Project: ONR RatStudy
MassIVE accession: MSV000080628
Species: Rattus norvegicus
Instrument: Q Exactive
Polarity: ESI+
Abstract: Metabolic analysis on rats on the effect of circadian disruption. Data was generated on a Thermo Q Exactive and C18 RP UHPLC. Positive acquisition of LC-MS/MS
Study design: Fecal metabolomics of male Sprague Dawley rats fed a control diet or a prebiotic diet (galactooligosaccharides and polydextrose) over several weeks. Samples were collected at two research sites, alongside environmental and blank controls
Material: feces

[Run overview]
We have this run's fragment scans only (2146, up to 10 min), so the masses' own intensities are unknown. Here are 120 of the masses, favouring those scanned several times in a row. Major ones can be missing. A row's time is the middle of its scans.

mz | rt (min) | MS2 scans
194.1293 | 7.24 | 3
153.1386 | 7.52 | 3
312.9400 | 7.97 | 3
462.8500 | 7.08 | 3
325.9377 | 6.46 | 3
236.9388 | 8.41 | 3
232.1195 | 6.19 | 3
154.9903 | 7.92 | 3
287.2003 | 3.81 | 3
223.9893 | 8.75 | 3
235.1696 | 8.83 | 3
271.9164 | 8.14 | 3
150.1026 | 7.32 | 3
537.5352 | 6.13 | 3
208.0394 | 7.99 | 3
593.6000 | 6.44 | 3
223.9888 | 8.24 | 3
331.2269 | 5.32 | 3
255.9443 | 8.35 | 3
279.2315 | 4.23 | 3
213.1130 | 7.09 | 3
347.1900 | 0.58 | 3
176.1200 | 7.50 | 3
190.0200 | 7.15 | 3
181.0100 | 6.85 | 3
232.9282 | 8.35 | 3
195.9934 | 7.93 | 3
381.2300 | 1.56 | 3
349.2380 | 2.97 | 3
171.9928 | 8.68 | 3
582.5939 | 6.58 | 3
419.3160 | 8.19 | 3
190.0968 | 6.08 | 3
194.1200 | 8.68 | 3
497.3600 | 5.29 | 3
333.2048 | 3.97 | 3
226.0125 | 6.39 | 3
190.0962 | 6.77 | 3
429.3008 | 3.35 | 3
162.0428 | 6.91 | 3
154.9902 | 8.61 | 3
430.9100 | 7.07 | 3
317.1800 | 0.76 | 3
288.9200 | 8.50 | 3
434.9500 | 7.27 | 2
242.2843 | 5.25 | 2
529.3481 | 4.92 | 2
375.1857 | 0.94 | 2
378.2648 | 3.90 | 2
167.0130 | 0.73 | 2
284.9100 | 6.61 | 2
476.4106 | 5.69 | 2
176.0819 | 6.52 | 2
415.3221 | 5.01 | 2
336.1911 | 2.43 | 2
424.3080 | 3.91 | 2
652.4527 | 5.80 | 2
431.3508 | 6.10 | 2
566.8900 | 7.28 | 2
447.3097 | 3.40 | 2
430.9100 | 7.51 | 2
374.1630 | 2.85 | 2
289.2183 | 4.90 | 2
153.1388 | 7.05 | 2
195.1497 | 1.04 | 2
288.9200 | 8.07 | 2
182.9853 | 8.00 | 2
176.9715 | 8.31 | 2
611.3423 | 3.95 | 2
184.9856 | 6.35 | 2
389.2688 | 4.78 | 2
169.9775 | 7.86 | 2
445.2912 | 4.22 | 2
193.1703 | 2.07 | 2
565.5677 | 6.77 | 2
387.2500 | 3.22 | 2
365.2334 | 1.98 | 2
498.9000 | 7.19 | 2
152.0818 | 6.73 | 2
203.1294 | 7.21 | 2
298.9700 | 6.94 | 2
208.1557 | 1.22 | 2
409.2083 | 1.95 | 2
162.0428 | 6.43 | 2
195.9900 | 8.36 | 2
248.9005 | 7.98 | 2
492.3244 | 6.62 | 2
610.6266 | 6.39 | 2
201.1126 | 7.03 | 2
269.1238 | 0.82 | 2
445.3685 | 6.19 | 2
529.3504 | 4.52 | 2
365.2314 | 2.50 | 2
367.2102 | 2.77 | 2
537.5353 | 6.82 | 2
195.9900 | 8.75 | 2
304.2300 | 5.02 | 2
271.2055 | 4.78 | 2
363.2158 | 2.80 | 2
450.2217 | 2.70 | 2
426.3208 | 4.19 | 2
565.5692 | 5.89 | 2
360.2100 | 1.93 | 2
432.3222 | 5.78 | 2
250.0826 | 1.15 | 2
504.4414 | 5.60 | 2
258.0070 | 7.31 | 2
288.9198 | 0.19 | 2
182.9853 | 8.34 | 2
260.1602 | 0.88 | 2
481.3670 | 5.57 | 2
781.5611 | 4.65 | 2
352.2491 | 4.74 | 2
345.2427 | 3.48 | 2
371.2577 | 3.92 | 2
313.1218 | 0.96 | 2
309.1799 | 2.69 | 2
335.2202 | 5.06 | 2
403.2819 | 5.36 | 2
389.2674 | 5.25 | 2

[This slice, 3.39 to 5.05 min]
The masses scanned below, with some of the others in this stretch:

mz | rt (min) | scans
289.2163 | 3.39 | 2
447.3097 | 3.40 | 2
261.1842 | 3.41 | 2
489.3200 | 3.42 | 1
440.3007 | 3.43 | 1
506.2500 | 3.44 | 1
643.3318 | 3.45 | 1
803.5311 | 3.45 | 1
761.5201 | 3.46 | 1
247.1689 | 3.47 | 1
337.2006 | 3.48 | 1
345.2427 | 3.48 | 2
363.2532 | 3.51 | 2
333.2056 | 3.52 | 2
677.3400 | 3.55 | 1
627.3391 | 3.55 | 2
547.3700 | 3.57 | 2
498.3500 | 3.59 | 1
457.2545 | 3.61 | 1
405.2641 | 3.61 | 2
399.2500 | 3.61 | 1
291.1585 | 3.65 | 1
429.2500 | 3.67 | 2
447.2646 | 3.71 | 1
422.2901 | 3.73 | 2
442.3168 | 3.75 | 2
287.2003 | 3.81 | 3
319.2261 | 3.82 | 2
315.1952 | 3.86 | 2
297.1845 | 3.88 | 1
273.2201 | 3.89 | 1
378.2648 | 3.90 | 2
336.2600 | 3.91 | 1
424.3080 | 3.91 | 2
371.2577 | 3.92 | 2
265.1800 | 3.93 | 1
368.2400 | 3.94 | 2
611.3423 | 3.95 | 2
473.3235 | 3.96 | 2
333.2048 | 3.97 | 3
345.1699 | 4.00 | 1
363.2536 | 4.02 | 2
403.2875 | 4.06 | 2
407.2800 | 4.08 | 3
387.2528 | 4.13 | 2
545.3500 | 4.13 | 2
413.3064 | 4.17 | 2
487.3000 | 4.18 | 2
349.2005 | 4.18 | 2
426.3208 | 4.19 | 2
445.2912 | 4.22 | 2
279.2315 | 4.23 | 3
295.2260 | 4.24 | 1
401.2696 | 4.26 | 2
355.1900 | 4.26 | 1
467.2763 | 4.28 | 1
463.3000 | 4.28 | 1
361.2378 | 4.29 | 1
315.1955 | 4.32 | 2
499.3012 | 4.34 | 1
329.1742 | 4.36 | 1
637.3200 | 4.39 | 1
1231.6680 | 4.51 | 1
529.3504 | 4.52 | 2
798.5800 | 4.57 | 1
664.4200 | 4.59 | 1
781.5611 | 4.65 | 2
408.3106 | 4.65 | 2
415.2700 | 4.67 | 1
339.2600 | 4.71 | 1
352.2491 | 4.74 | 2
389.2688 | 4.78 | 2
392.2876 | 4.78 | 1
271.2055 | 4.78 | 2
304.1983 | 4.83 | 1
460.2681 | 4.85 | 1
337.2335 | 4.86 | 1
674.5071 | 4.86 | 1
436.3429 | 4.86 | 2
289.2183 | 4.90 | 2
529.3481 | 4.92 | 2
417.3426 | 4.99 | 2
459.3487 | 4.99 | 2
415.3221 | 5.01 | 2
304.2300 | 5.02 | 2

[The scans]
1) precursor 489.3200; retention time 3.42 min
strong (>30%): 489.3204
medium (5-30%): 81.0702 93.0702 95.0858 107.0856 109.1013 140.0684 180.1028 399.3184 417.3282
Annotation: Fragment formulas: 109.1013 C8H13+, 95.0858 C7H11+. Likely formula C27H46O6 ([M+Na]+, ion C27H46NaO6+). Estimated probability 0.75.

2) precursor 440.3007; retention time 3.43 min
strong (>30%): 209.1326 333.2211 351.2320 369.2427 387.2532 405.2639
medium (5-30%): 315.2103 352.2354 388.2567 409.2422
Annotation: Assigned product ions: 405.2639 C24H37O5+, 387.2532 C24H35O4+, 369.2427 C24H33O3+, 351.2320 C24H31O2+, 209.1326 C16H17+. Likely formula C24H38O6 ([M+NH4]+, ion C24H42NO6+). Estimated probability 0.88. Likely class: Steroids and steroid derivatives.
Structure candidates for C24H38O6 [M+NH4]+, most likely first: CC(CCC(=O)O)C1CCC2C3C(=O)C(O)C4CC(O)CCC4(C)C3CC(O)C12C 0.15; CC(CCC(=O)O)C1CCC2C3C(O)CC4CC(O)CCC4(C)C3C(=O)C(O)C12C 0.11; CC(CCC(=O)O)C1CCC2C3C(O)CC4CC(=O)C(O)CC4(C)C3CC(O)C12C 0.05; other 0.69

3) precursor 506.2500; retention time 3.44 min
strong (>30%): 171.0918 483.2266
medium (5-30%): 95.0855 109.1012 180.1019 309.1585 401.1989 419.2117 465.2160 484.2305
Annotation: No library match. Formula: undetermined. Low-mass fragments fit 171.0918 C11H11N2+, 109.1012 C8H13+, 95.0855 C7H11+.

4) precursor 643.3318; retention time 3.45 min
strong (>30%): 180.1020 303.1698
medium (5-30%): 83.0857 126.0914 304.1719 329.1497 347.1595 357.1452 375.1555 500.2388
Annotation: Fragment formulas: 303.1698 C17H23N2O3+, 180.1020 C10H14NO2+, 126.0914 C7H12NO+. Likely formula C33H46N4O9 ([M+H]+, ion C33H47N4O9+). Estimated probability 0.80.

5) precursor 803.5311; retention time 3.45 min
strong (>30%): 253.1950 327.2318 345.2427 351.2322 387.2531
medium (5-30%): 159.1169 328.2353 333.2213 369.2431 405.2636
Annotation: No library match. Formula: undetermined. Low-mass fragments fit 159.1169 C12H15+.

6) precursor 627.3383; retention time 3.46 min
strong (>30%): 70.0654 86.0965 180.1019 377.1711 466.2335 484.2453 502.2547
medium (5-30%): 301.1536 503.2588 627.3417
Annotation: Peaks explained: 502.2547 C26H36N3O7+, 377.1711 C19H25N2O6+. Likely formula C33H46N4O8 ([M+H]+, ion C33H47N4O8+). Estimated probability 0.90. Likely class: Tetrapyrroles and derivatives.

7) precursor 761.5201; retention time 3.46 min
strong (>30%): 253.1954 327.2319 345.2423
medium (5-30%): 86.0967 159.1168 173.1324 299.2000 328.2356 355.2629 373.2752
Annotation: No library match. Formula: undetermined. Low-mass fragments fit 173.1324 C13H17+, 159.1168 C12H15+, 86.0967 C5H12N+.

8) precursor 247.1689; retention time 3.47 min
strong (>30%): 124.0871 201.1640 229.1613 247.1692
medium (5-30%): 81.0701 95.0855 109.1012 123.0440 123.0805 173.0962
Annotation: Ion formula C16H23O2+; adduct and structure open. Estimated probability 1.00.

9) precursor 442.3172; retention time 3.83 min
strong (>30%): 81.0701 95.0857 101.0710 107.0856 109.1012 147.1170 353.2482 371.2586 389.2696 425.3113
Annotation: Peaks explained: 389.2696 C24H37O4+, 371.2586 C24H35O3+, 353.2482 C24H33O2+, 95.0857 C7H11+. Best ion formula, uncertain: C24H44NO6+. Estimated probability 0.85.

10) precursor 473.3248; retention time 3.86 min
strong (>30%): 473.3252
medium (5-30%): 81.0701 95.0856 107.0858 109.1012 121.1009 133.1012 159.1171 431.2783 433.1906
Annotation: Ion formula C27H46NaO5+; adduct and structure open. This ion alone may not settle the call. Estimated probability 0.95.

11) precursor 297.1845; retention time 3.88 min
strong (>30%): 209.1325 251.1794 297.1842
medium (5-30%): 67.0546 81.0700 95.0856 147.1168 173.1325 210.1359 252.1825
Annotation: Fragment formulas: 251.1794 C19H23+, 209.1325 C16H17+, 173.1325 C13H17+, 81.0700 C6H9+. Ion formula C20H25O2+; adduct and structure open. May be an in-source fragment. Estimated probability 1.00.

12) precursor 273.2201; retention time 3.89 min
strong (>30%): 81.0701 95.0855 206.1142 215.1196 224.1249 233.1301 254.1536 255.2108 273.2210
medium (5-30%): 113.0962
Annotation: Peaks explained: 255.2108 C19H27+, 95.0855 C7H11+, 81.0701 C6H9+. Ion formula C19H29O+; adduct and structure open. Estimated probability 0.97.

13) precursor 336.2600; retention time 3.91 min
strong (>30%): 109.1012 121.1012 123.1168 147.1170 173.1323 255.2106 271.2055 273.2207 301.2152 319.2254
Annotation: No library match. Formula: undetermined. Low-mass fragments fit 123.1168 C9H15+, 121.1012 C9H13+, 109.1012 C8H13+.

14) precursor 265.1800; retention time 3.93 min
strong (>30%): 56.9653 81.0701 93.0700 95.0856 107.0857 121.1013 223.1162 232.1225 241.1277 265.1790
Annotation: Assigned ions: 107.0857 C8H11+, 95.0856 C7H11+, 81.0701 C6H9+. Ion formula C16H25O3+; adduct and structure open. Estimated probability 0.99.

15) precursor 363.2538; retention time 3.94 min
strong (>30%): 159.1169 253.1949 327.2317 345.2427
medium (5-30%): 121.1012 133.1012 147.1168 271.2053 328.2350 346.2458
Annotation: Assigned product ions: 345.2427 C22H33O3+, 327.2317 C22H31O2+, 253.1949 C19H25+. Ion formula C22H35O4+; adduct and structure open. Estimated probability 1.00. Likely class: Steroids and steroid derivatives.

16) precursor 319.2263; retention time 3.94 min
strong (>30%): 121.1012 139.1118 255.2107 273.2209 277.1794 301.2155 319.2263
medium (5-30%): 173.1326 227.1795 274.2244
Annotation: Peaks explained: 301.2155 C20H29O2+, 273.2209 C19H29O+, 255.2107 C19H27+. Ion formula C20H31O3+; adduct and structure open. Estimated probability 1.00. Likely class: Prenol lipids.

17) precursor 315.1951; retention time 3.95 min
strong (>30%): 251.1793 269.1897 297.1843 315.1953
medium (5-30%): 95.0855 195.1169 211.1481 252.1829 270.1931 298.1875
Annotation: Ion formula C20H27O3+; adduct and structure open. Estimated probability 1.00. Likely class: Prenol lipids.

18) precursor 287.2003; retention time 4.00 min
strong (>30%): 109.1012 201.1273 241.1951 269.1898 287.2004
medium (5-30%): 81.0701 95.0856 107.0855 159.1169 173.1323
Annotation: Ion formula C19H27O2+; adduct and structure open. Estimated probability 1.00.

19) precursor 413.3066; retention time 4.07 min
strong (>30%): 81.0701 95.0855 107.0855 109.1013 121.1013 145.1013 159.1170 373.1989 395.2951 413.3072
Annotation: Assigned ions: 159.1170 C12H15+, 109.1013 C8H13+. Ion formula C27H41O3+; adduct and structure open. Estimated probability 1.00. Likely class: Steroids and steroid derivatives. May be an in-source fragment.

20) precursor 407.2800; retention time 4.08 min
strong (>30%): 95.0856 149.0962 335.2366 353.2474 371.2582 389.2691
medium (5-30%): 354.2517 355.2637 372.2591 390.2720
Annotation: Assigned ions: 389.2691 C24H37O4+, 371.2582 C24H35O3+, 353.2474 C24H33O2+, 335.2366 C24H31O+, 149.0962 C10H13O+, 95.0856 C7H11+. Ion formula C24H39O5+; adduct and structure open. Estimated probability 0.98. Likely class: Steroids and steroid derivatives.

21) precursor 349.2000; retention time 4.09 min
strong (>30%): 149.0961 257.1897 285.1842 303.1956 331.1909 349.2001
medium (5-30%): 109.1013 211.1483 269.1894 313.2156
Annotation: Assigned product ions: 331.1909 C20H27O4+, 303.1956 C19H27O3+, 285.1842 C19H25O2+. Likely formula C20H28O5 ([M+H]+, ion C20H29O5+). Estimated probability 0.89.
Structure candidates for C20H28O5 [M+H]+, most likely first: Gibberellin A14, C=C1CC23CC1CCC2C1(C)CCC(O)C(C)(C(=O)O)C1C3C(=O)O 0.46; other 0.54

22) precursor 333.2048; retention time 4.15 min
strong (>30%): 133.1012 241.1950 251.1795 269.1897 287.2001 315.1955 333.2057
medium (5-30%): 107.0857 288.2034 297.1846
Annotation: Assigned product ions: 315.1955 C20H27O3+, 287.2001 C19H27O2+, 269.1897 C19H25O+, 251.1795 C19H23+, 241.1950 C18H25+, 133.1012 C10H13+. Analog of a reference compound (C=CC1(C)CC(O)C2(CCC3C(C)(C(=O)O)CCCC3(C)C2=O)C1); mass difference -2.0157, -H2. (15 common, 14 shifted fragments) Likely C20H28O4, observed as [M+H]+. The link is tentative.

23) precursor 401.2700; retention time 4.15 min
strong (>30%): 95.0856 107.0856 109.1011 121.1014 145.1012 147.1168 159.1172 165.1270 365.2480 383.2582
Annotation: Peaks explained: 383.2582 C25H35O3+, 159.1172 C12H15+, 147.1168 C11H15+. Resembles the [M+H-2H2O]+ spectrum of Muricholic acid (CC(CCC(=O)O)C1CCC2C3C(O)C(O)C4CC(O)CCC4(C)C3CCC12C, m/z 373.2737); the precursor differs by +CO. 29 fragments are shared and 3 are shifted. That gives C25H37O4+. The link is tentative.

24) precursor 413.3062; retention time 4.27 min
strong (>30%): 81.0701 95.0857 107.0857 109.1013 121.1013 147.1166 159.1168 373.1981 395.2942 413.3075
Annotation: Assigned product ions: 395.2942 C27H39O2+, 109.1013 C8H13+, 95.0857 C7H11+, 81.0701 C6H9+. Ion formula C27H41O3+; adduct and structure open. Estimated probability 1.00. Likely class: Steroids and steroid derivatives.

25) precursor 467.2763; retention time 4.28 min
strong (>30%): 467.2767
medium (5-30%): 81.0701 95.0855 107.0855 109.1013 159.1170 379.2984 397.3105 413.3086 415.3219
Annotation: Best ion formula, uncertain: C27H40NaO5+. This ion alone may not settle the call. Estimated probability 0.86.

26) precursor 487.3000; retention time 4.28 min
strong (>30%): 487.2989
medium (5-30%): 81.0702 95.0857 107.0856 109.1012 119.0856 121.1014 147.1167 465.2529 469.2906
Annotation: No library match. Candidate ion formulas, none certain: C24H43N2O8+, score 0.49. Losses from the precursor: H2O to 469.2906. Low-mass fragments fit 121.1014 C9H13+, 109.1012 C8H13+, 107.0856 C8H11+, 95.0857 C7H11+, 81.0702 C6H9+.

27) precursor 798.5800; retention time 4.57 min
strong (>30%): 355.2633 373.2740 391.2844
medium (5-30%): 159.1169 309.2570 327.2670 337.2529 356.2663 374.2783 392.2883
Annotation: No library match. Formula: undetermined. Low-mass fragments fit 159.1169 C12H15+.

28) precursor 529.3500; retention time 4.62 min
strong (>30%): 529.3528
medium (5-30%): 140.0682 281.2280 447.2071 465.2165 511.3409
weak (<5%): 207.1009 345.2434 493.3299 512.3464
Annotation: Assigned product ions: 511.3409 C30H48NaO5+, 345.2434 C22H33O3+, 281.2280 C21H29+, 207.1009 C12H15O3+. Best ion formula, uncertain: C30H50NaO6+. Estimated probability 0.53.

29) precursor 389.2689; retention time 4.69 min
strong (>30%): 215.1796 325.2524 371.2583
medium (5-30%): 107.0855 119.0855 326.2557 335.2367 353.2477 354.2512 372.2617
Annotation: Assigned product ions: 371.2583 C24H35O3+, 353.2477 C24H33O2+, 335.2367 C24H31O+, 325.2524 C23H33O+, 215.1796 C16H23+, 107.0855 C8H11+. Tentatively 3,12-Diketocholanic acid, CC(CCC(=O)O)C1CCC2C3CCC4CC(=O)CCC4(C)C3CC(=O)C12C or a related isomer (C24H36O4, [M+H]+). Estimated probability 0.52. Likely class: Steroids and steroid derivatives.
Structure candidates for C24H36O4 [M+H]+, most likely first: 3,12-Diketocholanic acid, CC(CCC(=O)O)C1CCC2C3CCC4CC(=O)CCC4(C)C3CC(=O)C12C 0.40; 7,12-Dioxo-5beta-cholan-24-oic acid, CC(CCC(=O)O)C1CCC2C3C(=O)CC4CCCCC4(C)C3CC(=O)C12C 0.04; other 0.56

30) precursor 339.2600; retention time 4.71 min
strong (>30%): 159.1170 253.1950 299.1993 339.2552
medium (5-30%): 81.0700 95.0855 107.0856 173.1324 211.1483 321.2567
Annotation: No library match. Formula: undetermined. Low-mass fragments fit 107.0856 C8H11+, 95.0855 C7H11+, 81.0700 C6H9+.

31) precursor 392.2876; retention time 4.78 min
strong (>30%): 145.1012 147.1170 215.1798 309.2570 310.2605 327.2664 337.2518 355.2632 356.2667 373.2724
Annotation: Likely 12-Ketolithocholic acid, CC(CCC(=O)O)C1CCC2C3CCC4CC(O)CCC4(C)C3CC(=O)C12C or a close isomer (C24H38O4, [M+H]+). Estimated probability 0.78. Likely class: Steroids and steroid derivatives. The selected precursor is its M+1 isotope peak.

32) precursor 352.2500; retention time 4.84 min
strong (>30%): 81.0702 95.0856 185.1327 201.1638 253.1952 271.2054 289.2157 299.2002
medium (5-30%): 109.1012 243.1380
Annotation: Fragment formulas: 299.2002 C20H27O2+, 289.2157 C19H29O2+, 271.2054 C19H27O+, 253.1952 C19H25+. Best ion formula, uncertain: C20H34NO4+. Estimated probability 0.74.

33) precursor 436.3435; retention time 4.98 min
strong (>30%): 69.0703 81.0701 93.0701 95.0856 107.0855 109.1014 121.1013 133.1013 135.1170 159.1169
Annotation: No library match. Candidate ion formulas, none certain: C26H46NO4+, score 0.67. The first would be C26H45NO4 as [M+H]+. Under C26H46NO4+: assigned ions: 109.1014 C8H13+, 107.0855 C8H11+, 95.0856 C7H11+, 81.0701 C6H9+.

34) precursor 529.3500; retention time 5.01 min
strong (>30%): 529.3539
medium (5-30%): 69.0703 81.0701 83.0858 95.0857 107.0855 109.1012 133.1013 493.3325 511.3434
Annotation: Fragments: 133.1013 C10H13+, 107.0855 C8H11+, 95.0857 C7H11+, 81.0701 C6H9+. Likely formula C30H50O6 ([M+Na]+, ion C30H50NaO6+). Estimated probability 0.95.
Structure candidates for C30H50O6 [M+Na]+, most likely first: CC(=CC1C(C(C)=CCC(O)CC(O)C(C)CC(C)C)C(C)=CC2(C)C(O)CC(O)C(C)C12)C(=O)O (in silico) 0.05; Levantilide B, CCC(=O)CCCC1OC(=O)C=CC=CCC(O)CC(O)C(C)C(O)C(C)CC(C)=CC(C)CC1C 0.03; CC(=CC1C(C(C)=CCC(O)CC(O)C(C)CC(C)C)C(C)=CC2(C)C(O)C(O)CC(C)C12)C(=O)O (in silico) 0.03; other 0.89

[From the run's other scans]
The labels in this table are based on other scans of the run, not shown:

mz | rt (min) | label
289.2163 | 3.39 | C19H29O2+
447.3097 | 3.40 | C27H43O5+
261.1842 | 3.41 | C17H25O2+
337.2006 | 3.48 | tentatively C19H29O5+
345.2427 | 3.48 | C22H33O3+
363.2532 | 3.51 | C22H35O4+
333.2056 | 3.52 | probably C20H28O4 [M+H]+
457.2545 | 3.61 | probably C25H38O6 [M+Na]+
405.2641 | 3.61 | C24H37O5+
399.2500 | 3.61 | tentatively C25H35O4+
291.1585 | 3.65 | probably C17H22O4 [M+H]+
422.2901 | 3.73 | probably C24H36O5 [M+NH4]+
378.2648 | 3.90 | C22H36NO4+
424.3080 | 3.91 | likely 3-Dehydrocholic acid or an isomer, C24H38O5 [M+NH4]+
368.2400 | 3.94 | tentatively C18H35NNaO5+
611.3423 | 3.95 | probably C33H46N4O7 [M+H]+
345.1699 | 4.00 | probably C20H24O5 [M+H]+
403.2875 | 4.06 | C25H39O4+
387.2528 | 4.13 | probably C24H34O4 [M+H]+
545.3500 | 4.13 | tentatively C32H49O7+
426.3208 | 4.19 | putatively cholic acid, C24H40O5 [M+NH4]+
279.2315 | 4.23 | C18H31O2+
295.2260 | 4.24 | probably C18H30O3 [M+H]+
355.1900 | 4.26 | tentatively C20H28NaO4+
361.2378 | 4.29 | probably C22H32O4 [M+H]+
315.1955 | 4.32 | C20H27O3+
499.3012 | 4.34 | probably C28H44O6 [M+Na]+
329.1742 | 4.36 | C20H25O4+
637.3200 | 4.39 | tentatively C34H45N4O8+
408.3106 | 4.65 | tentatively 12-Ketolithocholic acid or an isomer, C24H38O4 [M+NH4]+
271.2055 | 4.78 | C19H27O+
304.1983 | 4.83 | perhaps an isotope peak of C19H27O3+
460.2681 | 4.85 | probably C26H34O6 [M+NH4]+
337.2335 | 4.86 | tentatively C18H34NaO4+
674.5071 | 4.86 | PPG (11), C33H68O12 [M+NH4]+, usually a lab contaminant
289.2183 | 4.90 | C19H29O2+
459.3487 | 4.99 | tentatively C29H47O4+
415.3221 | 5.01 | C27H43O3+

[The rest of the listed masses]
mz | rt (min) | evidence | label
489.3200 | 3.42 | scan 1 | probably C27H46O6 [M+Na]+
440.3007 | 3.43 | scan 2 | probably C24H38O6 [M+NH4]+
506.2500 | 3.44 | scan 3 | no label
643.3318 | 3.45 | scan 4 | probably C33H46N4O9 [M+H]+
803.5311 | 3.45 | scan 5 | no label
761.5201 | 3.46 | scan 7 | no label
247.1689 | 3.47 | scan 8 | C16H23O2+
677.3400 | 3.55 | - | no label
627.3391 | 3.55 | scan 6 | probably C33H46N4O8 [M+H]+
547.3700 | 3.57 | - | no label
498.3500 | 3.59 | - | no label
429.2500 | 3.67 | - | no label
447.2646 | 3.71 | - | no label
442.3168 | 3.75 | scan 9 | tentatively C24H44NO6+
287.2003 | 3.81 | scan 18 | C19H27O2+
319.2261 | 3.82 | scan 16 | C20H31O3+
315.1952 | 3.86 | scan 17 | C20H27O3+
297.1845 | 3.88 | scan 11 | C20H25O2+
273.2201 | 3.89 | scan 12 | C19H29O+
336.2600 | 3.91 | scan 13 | no label
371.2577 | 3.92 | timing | probably [M+H-2H2O]+ of the molecule that gives 424.3080 (likely 3-Dehydrocholic acid or an isomer)
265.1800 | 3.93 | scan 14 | C16H25O3+
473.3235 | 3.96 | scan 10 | probably C27H46NaO5+
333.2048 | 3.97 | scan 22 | probably C20H28O4 [M+H]+
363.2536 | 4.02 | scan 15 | C22H35O4+
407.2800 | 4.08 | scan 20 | C24H39O5+
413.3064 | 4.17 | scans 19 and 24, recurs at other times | C27H41O3+ (perhaps background, or a peak's tail)
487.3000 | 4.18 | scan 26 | no label
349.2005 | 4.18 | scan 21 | probably C20H28O5 [M+H]+
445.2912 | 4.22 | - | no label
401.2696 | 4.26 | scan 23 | C25H37O4+
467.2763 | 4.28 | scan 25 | tentatively C27H40NaO5+
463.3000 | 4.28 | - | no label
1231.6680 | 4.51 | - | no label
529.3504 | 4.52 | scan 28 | tentatively C30H50NaO6+
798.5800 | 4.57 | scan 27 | no label
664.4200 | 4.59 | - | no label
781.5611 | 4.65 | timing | probably [2M+H]+ of the molecule that gives 408.3106 (tentatively 12-Ketolithocholic acid or an isomer)
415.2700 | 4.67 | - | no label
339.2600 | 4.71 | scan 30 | no label
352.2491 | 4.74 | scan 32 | tentatively C20H34NO4+
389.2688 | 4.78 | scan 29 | tentatively 3,12-Diketocholanic acid or an isomer, C24H36O4 [M+H]+
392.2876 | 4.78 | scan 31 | perhaps an isotope peak of C24H39O4+
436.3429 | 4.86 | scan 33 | no label
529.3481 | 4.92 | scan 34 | probably C30H50O6 [M+Na]+
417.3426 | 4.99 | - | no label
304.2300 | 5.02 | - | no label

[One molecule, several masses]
- At 3.91 min, 2 masses probably come from one molecule, likely 3-Dehydrocholic acid or an isomer (C24H38O5): 424.3080 [M+NH4]+ and 371.2577 [M+H-2H2O]+.
- At 4.65 min, 2 masses probably come from one molecule, tentatively 12-Ketolithocholic acid or an isomer (C24H38O4): 408.3106 [M+NH4]+ and 781.5611 [2M+H]+.